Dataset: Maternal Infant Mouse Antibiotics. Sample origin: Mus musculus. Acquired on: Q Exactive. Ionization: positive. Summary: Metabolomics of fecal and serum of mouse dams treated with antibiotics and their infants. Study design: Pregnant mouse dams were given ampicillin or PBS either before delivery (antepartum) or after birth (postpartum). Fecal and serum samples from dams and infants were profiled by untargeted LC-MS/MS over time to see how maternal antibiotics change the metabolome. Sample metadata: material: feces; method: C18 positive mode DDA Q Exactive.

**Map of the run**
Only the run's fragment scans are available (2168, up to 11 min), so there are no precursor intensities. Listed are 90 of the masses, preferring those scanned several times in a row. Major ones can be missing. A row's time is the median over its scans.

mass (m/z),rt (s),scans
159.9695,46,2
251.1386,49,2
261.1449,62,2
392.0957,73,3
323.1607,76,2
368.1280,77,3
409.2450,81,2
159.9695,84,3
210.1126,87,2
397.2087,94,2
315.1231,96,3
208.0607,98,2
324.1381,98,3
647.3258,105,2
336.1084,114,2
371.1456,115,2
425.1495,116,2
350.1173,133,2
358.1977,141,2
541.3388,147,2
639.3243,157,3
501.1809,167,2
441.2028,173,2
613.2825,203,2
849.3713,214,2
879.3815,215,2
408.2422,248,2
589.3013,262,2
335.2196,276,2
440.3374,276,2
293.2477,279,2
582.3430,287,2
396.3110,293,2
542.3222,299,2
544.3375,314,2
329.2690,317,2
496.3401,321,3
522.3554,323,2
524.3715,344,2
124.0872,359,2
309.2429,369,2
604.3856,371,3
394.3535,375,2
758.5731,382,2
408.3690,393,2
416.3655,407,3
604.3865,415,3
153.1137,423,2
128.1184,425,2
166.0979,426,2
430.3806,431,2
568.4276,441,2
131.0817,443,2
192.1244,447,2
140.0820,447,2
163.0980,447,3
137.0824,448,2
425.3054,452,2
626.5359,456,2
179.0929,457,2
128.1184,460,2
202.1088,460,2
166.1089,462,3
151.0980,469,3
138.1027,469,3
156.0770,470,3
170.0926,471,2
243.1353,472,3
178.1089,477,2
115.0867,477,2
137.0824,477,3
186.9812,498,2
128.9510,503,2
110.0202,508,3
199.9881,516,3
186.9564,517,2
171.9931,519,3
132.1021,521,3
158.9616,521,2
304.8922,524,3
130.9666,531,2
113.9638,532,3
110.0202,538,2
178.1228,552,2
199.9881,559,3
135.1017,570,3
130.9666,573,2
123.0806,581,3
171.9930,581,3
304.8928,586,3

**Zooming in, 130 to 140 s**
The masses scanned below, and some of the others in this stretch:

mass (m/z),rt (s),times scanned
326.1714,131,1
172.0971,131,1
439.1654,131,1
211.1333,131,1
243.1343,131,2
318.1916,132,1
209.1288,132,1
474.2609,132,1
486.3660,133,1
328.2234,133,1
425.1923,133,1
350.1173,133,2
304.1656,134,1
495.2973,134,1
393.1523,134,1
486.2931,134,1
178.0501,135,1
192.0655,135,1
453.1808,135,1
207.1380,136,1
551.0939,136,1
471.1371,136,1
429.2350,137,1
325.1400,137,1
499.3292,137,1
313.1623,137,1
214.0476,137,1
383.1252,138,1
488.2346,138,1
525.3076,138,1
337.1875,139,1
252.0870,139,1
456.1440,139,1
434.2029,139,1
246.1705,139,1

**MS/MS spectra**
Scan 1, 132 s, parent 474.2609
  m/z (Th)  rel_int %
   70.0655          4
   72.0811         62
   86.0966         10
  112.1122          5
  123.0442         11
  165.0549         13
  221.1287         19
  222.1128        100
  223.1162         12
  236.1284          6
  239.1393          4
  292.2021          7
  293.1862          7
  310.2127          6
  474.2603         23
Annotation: [M+H]+ of C25H35N3O6, probably Di-dihydrocaffeoyl spermidine, O=C(CCc1ccc(O)c(O)c1)NCCCCNCCCNC(=O)CCc1ccc(O)c(O)c1. Estimated probability 0.76. Class: Phenols.
Possible structures for C25H35N3O6 [M+H]+ (probability): Di-dihydrocaffeoyl spermidine, O=C(CCc1ccc(O)c(O)c1)NCCCCNCCCNC(=O)CCc1ccc(O)c(O)c1 (0.76); NCCCCN(CCCNC(=O)CCc1ccc(O)c(O)c1)C(=O)CCc1ccc(O)c(O)c1 (0.06); NCCCNCCCCN(C(=O)CCc1ccc(O)c(O)c1)C(=O)CCc1ccc(O)c(O)c1 (0.03); NCCCN(CCCCNC(=O)CCc1ccc(O)c(O)c1)C(=O)CCc1ccc(O)c(O)c1 (0.03); not listed (0.12)
Assigned peaks: 474.2603 C25H36N3O6+ precursor; 310.2127 C16H28N3O3+; 293.1862 C16H25N2O3+; 292.2021 C16H26N3O2+; 239.1393 C12H19N2O3+ (*NCCCNC(=O)CCc1ccc(O)c(O)c1); 236.1284 C13H18NO3+ (*CCCCNC(=O)CCc1ccc(O)c(O)c1); 222.1128 C12H16NO3+ (*CCCNC(=O)CCc1ccc(O)c(O)c1); 221.1287 C12H17N2O2+; 165.0549 C9H9O3+ (*C(=O)CCc1ccc(O)c(O)c1); 123.0442 C7H7O2+ (*Cc1ccc(O)c(O)c1); 112.1122 C7H14N+; 86.0966 C5H12N+; 72.0811 C4H10N+; 70.0655 C4H8N+

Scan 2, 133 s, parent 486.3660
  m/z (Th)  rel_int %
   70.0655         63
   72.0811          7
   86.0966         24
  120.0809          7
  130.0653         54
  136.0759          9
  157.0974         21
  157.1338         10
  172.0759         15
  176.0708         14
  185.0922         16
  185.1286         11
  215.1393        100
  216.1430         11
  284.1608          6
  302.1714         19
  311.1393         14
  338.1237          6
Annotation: C24H48N5O5+; most likely C24H47N5O5 as [M+H]+. No structure assigned. This scan alone may not settle the call. Estimated probability 0.80.
Assigned peaks: 302.1714 C13H24N3O5+; 284.1608 C13H22N3O4+; 215.1393 C10H19N2O3+; 185.1286 C9H17N2O2+; 185.0922 C8H13N2O3+; 176.0708 C10H10NO2+; 172.0759 C11H10NO+; 157.1338 C8H17N2O+; 157.0974 C7H13N2O2+; 136.0759 C8H10NO+; 130.0653 C9H8N+; 120.0809 C8H10N+; 86.0966 C5H12N+; 72.0811 C4H10N+; 70.0655 C4H8N+

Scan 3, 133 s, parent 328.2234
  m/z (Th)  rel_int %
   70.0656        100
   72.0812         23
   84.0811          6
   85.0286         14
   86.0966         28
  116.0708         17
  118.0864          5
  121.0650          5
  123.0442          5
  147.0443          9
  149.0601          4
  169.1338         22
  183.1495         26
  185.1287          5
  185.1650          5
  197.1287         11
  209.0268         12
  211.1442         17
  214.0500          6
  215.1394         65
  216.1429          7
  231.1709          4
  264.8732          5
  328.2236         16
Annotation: C16H30N3O4+; most likely C16H29N3O4 as [M+H]+. No structure assigned. Estimated probability 0.96.
Possible structures for C16H29N3O4 [M+H]+ (probability): Ile-Pro-Val, CCC(C)C(N)C(=O)N1CCCC1C(=O)NC(C(=O)O)C(C)C (0.28); Leu-Pro-Val, CC(C)CC(N)C(=O)N1CCCC1C(=O)NC(C(=O)O)C(C)C (0.10); CCC(C)C(NC(=O)C1CCCN1C(=O)C(N)C(C)C)C(=O)O (0.03); not listed (0.59)
Assigned peaks: 328.2236 C16H30N3O4+ precursor; 231.1709 C11H23N2O3+; 215.1394 C10H19N2O3+; 211.1442 C11H19N2O2+; 197.1287 C10H17N2O2+; 185.1650 C10H21N2O+; 185.1287 C9H17N2O2+; 183.1495 C10H19N2O+; 169.1338 C9H17N2O+; 149.0601 C9H9O2+; 147.0443 C9H7O2+; 123.0442 C7H7O2+; 121.0650 C8H9O+; 118.0864 C5H12NO2+; 116.0708 C5H10NO2+; 86.0966 C5H12N+; 85.0286 C4H5O2+; 84.0811 C5H10N+; 72.0812 C4H10N+; 70.0656 C4H8N+

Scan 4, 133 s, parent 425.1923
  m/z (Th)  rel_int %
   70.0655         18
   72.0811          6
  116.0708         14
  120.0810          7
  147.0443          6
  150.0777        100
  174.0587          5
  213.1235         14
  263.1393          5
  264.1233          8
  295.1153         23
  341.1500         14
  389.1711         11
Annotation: Ion formula probably C20H29N2O8+. This scan alone may not settle the call.

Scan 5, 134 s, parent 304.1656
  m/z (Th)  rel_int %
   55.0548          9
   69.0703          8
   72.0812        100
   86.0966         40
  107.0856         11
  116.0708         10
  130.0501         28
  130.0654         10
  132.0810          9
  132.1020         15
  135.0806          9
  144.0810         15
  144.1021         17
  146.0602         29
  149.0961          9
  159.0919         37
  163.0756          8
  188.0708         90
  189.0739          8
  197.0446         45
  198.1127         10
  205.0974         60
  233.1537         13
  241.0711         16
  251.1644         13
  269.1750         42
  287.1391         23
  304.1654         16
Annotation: Likely Val-trp, CC(C)C(N)C(=O)NC(Cc1c[nH]c2ccccc12)C(=O)O or a close isomer (C16H21N3O3, [M+H]+). Estimated probability 0.85. Class: Carboxylic acids and derivatives.
Assigned peaks: 304.1654 C16H22N3O3+ precursor; 287.1391 C16H19N2O3+; 233.1537 C15H21O2+; 205.0974 C11H13N2O2+; 198.1127 C10H16NO3+; 188.0708 C11H10NO2+; 163.0756 C10H11O2+; 159.0919 C10H11N2+; 149.0961 C10H13O+; 146.0602 C9H8NO+; 144.1021 C7H14NO2+; 144.0810 C10H10N+; 135.0806 C9H11O+; 132.1020 C6H14NO2+; 132.0810 C9H10N+; 130.0654 C9H8N+; 130.0501 C5H8NO3+; 116.0708 C5H10NO2+; 107.0856 C8H11+; 86.0966 C5H12N+; 72.0812 C4H10N+; 69.0703 C5H9+; 55.0548 C4H7+

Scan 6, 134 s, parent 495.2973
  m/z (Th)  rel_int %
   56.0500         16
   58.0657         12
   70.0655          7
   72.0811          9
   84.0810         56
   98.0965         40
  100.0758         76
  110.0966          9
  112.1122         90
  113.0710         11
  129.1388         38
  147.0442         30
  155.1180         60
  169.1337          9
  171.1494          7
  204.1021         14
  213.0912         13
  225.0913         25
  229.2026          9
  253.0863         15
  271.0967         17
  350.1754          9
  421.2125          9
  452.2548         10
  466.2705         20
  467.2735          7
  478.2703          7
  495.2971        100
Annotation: [M+H]+ of C28H38N4O4; a weak lead is O=C1CC(c2ccc(O)cc2)NCCCNCCCCN(C(=O)C=Cc2ccc(O)cc2)CCCN1 or something close to it. Estimated probability 0.52.
Possible structures for C28H38N4O4 [M+H]+ (probability): O=C1CC(c2ccc(O)cc2)NCCCNCCCCN(C(=O)C=Cc2ccc(O)cc2)CCCN1 (0.40); not listed (0.60)
Assigned peaks: 495.2971 C28H39N4O4+ precursor; 478.2703 C28H36N3O4+; 466.2705 C27H36N3O4+; 452.2548 C26H34N3O4+; 421.2125 C25H29N2O4+; 350.1754 C22H24NO3+; 271.0967 C16H15O4+; 253.0863 C16H13O3+; 229.2026 C11H25N4O+; 225.0913 C15H13O2+; 213.0912 C14H13O2+; 204.1021 C12H14NO2+; 171.1494 C9H19N2O+; 169.1337 C9H17N2O+; 155.1180 C8H15N2O+; 147.0442 C9H7O2+; 129.1388 C7H17N2+; 113.0710 C5H9N2O+; 112.1122 C7H14N+; 110.0966 C7H12N+; 100.0758 C5H10NO+; 98.0965 C6H12N+; 84.0810 C5H10N+; 72.0811 C4H10N+; 70.0655 C4H8N+; 58.0657 C3H8N+; 56.0500 C3H6N+

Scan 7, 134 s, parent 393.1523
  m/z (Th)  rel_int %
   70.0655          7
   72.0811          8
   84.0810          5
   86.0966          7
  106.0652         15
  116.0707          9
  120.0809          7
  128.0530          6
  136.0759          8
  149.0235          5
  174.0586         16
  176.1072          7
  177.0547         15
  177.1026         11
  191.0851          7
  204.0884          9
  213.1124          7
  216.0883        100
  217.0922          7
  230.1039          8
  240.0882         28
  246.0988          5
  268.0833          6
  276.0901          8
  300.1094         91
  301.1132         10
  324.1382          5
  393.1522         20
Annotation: [M+H]+ of C16H20N6O6; best candidate, uncertain: COC(=O)NC(C(=O)OC)C(O)Cc1c(C)nc2n(C)c3nc[nH]c3c(=O)n12. Estimated probability 0.62.
Possible structures for C16H20N6O6 [M+H]+ (probability): COC(=O)NC(C(=O)OC)C(O)Cc1c(C)nc2n(C)c3nc[nH]c3c(=O)n12 (0.62); COC(=O)NC(CC(O)c1c(C)nc2n(C)c3nc[nH]c3c(=O)n12)C(=O)OC (in silico) (0.03); not listed (0.35)
Assigned peaks: 393.1522 C16H21N6O6+ precursor; 300.1094 C14H14N5O3+; 268.0833 C13H10N5O2+; 246.0988 C11H12N5O2+; 240.0882 C12H10N5O+; 230.1039 C11H12N5O+; 216.0883 C10H10N5O+; 213.1124 C11H17O4+; 204.0884 C9H10N5O+; 177.1026 C10H13N2O+; 177.0547 C10H9O3+; 176.1072 C11H14NO+; 149.0235 C8H5O3+; 136.0759 C8H10NO+; 120.0809 C8H10N+; 116.0707 C5H10NO2+; 106.0652 C7H8N+; 86.0966 C5H12N+; 84.0810 C5H10N+; 72.0811 C4H10N+; 70.0655 C4H8N+

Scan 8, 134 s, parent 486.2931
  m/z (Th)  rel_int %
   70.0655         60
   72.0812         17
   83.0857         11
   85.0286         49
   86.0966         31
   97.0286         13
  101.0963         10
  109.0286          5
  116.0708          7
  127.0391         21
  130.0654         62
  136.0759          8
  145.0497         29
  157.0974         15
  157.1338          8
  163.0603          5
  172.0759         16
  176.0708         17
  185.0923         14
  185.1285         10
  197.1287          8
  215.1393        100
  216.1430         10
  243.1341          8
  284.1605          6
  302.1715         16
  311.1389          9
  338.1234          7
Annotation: C22H40N5O7+; most likely C22H39N5O7 as [M+H]+. No structure assigned. Estimated probability 0.98. Class: Polypeptides.
Assigned peaks: 302.1715 C13H24N3O5+; 284.1605 C13H22N3O4+; 243.1341 C11H19N2O4+; 215.1393 C10H19N2O3+; 197.1287 C10H17N2O2+; 185.1285 C9H17N2O2+; 185.0923 C8H13N2O3+; 176.0708 C10H10NO2+; 172.0759 C11H10NO+; 163.0603 C6H11O5+; 157.1338 C8H17N2O+; 157.0974 C7H13N2O2+; 145.0497 C6H9O4+; 136.0759 C8H10NO+; 130.0654 C9H8N+; 127.0391 C6H7O3+; 116.0708 C5H10NO2+; 109.0286 C6H5O2+; 101.0963 C6H13O+; 97.0286 C5H5O2+; 86.0966 C5H12N+; 85.0286 C4H5O2+; 83.0857 C6H11+; 72.0812 C4H10N+; 70.0655 C4H8N+

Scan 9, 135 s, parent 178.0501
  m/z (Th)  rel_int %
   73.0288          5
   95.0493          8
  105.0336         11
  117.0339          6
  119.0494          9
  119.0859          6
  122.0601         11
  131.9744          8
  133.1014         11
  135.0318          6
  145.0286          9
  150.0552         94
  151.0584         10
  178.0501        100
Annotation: C9H8NO3+; most likely C9H7NO3 as [M+H]+. No structure assigned. Estimated probability 0.77.
Possible structures for C9H7NO3 [M+H]+ (probability): 5-Methoxyisatin, COc1ccc2c(c1)C(=O)C(=O)N2 (0.18); not listed (0.82)
Assigned peaks: 178.0501 C9H8NO3+ precursor; 150.0552 C8H8NO2+; 122.0601 C7H8NO+; 119.0494 C8H7O+; 117.0339 C8H5O+; 105.0336 C7H5O+; 95.0493 C6H7O+; 73.0288 C3H5O2+

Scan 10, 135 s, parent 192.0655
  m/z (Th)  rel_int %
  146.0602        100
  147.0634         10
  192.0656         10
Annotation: [M+H]+ of C10H9NO3; best candidate, uncertain: 5-hydroxyindole-3-acetic acid, O=C(O)Cc1c[nH]c2ccc(O)cc12. Estimated probability 0.52.
Possible structures for C10H9NO3 [M+H]+ (probability): 5-hydroxyindole-3-acetic acid, O=C(O)Cc1c[nH]c2ccc(O)cc12 (0.52); (2-oxo-2,3-dihydro-1H-indol-3-yl)acetic acid, O=C(O)CC1C(O)=Nc2ccccc21 (0.04); not listed (0.44)
Assigned peaks: 192.0656 C10H10NO3+ precursor; 146.0602 C9H8NO+

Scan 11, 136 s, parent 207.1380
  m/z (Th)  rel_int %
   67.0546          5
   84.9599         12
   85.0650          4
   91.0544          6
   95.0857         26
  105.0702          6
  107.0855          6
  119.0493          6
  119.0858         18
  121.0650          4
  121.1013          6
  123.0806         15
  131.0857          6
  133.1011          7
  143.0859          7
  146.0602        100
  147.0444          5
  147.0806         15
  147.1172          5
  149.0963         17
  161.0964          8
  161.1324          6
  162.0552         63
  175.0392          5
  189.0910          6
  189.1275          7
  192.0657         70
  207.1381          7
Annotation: The ion is C13H19O2+. Much of the strong signal is not assigned to this ion.

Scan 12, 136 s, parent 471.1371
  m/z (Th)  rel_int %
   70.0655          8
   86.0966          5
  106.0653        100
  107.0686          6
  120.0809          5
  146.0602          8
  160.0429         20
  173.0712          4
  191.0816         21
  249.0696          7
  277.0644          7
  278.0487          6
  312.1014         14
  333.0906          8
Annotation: C19H27N4O6S2+; most likely C19H26N4O6S2 as [M+H]+. No structure assigned. Estimated probability 0.86.
Possible structures for C19H26N4O6S2 [M+H]+ (probability): CC1(C)SC(C(NC(=O)C(N)c2ccccc2)C(=O)NC(CS)C(=O)O)NC1C(=O)O (in silico) (0.19); not listed (0.81)
Assigned peaks: 312.1014 C13H18N3O4S+; 249.0696 C12H13N2O2S+; 191.0816 C10H11N2O2+; 173.0712 C10H9N2O+; 160.0429 C6H10NO2S+; 146.0602 C9H8NO+; 120.0809 C8H10N+; 106.0653 C7H8N+; 86.0966 C5H12N+; 70.0655 C4H8N+

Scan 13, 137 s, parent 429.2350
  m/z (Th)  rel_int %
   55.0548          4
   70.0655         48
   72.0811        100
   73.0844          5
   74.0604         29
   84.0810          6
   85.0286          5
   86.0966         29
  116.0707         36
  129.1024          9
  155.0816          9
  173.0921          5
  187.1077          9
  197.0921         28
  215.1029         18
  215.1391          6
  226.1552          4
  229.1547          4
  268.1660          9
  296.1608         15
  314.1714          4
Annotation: C19H33N4O7+; most likely C19H32N4O7 as [M+H]+. No structure assigned. Estimated probability 0.88.
Assigned peaks: 314.1714 C14H24N3O5+; 296.1608 C14H22N3O4+; 268.1660 C13H22N3O3+; 229.1547 C11H21N2O3+; 226.1552 C11H20N3O2+; 215.1391 C10H19N2O3+; 215.1029 C9H15N2O4+; 197.0921 C9H13N2O3+; 187.1077 C8H15N2O3+; 173.0921 C7H13N2O3+; 155.0816 C7H11N2O2+; 129.1024 C6H13N2O+; 116.0707 C5H10NO2+; 86.0966 C5H12N+; 85.0286 C4H5O2+; 84.0810 C5H10N+; 74.0604 C3H8NO+; 72.0811 C4H10N+; 70.0655 C4H8N+; 55.0548 C4H7+

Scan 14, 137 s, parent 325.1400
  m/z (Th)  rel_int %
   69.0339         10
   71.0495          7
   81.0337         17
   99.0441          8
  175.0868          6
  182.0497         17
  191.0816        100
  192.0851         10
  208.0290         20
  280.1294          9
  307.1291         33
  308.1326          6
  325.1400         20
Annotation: [M+H]+ of C15H20N2O6, probably Quinoxalinedione + 2Methyl +, Cc1cc2[nH]c(=O)c(=O)n(CC(O)C(O)C(O)CO)c2cc1C. Estimated probability 0.81. Class: Diazanaphthalenes.
Possible structures for C15H20N2O6 [M+H]+ (probability): Quinoxalinedione + 2Methyl +, Cc1cc2[nH]c(=O)c(=O)n(CC(O)C(O)C(O)CO)c2cc1C (0.81); not listed (0.19)
Assigned peaks: 325.1400 C15H21N2O6+ precursor; 307.1291 C15H19N2O5+; 191.0816 C10H11N2O2+ (*n1c(=O)c(=O)[nH]c2cc(C)c(C)cc21); 175.0868 C10H11N2O+; 99.0441 C5H7O2+; 81.0337 C5H5O+; 71.0495 C4H7O+; 69.0339 C4H5O+

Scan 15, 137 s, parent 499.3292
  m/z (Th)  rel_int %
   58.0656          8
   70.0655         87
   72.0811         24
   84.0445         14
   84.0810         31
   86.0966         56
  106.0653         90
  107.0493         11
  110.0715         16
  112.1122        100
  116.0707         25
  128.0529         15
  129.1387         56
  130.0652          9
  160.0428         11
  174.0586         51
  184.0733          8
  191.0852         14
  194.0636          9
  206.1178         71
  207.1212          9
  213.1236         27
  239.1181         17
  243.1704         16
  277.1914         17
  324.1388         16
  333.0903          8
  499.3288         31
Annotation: Ion formula probably C28H43N4O4+. Estimated probability 0.59.
Possible structures for C28H42N4O4 [M+H]+ (probability): O=C(CCc1ccccc1O)NCCCNCCCCNCCCNC(=O)CCc1ccccc1O (0.11); NCCCN(CCCCN(CCCN)C(=O)CCc1ccc(O)cc1)C(=O)CCc1ccc(O)cc1 (in silico) (0.05); NCCCNCCCCN(CCCNC(=O)CCc1ccc(O)cc1)C(=O)CCc1ccc(O)cc1 (in silico) (0.03); not listed (0.81)
Assigned peaks: 499.3288 C28H43N4O4+ precursor; 277.1914 C16H25N2O2+; 243.1704 C12H23N2O3+; 239.1181 C15H15N2O+; 213.1236 C10H17N2O3+; 206.1178 C12H16NO2+; 191.0852 C15H11+; 130.0652 C9H8N+; 129.1387 C7H17N2+; 116.0707 C5H10NO2+; 112.1122 C7H14N+; 110.0715 C5H8N3+; 107.0493 C7H7O+; 106.0653 C7H8N+; 86.0966 C5H12N+; 84.0810 C5H10N+; 84.0445 C4H6NO+; 72.0811 C4H10N+; 70.0655 C4H8N+; 58.0656 C3H8N+

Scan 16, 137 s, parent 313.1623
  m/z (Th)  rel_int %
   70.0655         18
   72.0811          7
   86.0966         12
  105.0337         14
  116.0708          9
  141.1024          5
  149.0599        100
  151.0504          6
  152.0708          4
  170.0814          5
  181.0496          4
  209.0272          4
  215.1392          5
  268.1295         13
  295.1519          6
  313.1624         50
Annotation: Fragments with one fitting formula: 116.0708 C5H10NO2+, 86.0966 C5H12N+, 72.0811 C4H10N+, 70.0655 C4H8N+.

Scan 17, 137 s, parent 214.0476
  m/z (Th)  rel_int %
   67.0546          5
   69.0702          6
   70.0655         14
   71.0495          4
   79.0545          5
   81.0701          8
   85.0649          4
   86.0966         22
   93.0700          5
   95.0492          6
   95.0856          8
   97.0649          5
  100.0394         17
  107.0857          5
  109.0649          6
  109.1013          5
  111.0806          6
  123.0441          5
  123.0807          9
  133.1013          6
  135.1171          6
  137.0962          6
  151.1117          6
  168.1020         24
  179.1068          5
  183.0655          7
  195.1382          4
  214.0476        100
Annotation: Appears at about the same time as scan 10, and the two masses fit one molecule, C10H9NO3, as [M+H]+ there and [M+Na]+ here. So this ion is probably C10H9NNaO3+.

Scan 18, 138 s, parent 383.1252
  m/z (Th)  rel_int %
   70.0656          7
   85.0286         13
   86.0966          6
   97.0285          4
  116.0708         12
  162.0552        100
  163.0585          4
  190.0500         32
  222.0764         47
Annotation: Fragments with one fitting formula: 116.0708 C5H10NO2+, 86.0966 C5H12N+, 85.0286 C4H5O2+, 70.0656 C4H8N+.

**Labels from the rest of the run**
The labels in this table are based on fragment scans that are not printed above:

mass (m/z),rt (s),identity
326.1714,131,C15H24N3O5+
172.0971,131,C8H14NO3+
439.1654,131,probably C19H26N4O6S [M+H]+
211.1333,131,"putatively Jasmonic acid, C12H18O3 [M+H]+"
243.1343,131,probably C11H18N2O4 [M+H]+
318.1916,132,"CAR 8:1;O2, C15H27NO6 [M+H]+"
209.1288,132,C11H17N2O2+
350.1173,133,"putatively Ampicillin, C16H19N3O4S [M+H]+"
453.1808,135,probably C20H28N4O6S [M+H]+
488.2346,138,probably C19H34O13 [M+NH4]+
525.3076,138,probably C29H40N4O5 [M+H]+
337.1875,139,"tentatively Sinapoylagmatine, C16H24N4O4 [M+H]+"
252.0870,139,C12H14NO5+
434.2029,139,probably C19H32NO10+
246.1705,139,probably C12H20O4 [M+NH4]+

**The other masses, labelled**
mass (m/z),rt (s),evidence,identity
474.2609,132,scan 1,"likely Di-dihydrocaffeoyl spermidine, C25H35N3O6 [M+H]+"
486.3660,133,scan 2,probably C24H47N5O5 [M+H]+
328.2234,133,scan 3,probably C16H29N3O4 [M+H]+
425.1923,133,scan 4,tentatively C20H29N2O8+
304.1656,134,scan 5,"likely Val-trp or an isomer, C16H21N3O3 [M+H]+"
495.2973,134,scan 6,"tentatively O=C1CC(c2ccc(O)cc2)NCCCNCCCCN(C(=O)C=Cc2ccc(O)cc2)CCCN1 or an isomer, C28H38N4O4 [M+H]+"
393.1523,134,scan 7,"tentatively COC(=O)NC(C(=O)OC)C(O)Cc1c(C)nc2n(C)c3nc[nH]c3c(=O)n12, C16H20N6O6 [M+H]+"
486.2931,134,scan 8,probably C22H39N5O7 [M+H]+
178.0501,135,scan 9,probably C9H7NO3 [M+H]+
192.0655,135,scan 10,"tentatively 5-hydroxyindole-3-acetic acid, C10H9NO3 [M+H]+"
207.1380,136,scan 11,probably C13H19O2+ (the spectrum may be mixed)
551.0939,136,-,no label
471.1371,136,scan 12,probably C19H26N4O6S2 [M+H]+
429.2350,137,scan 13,probably C19H32N4O7 [M+H]+
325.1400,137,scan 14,"likely Quinoxalinedione + 2Methyl +, C15H20N2O6 [M+H]+"
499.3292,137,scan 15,tentatively C28H43N4O4+
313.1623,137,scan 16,no label
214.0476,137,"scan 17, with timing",probably [M+Na]+ of the molecule that gives 192.0655 (tentatively 5-hydroxyindole-3-acetic acid)
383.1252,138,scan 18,no label
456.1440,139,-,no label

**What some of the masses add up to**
- At 135 s, 2 masses probably come from one molecule, tentatively 5-hydroxyindole-3-acetic acid (C10H9NO3): 192.0655 [M+H]+ and 214.0476 [M+Na]+.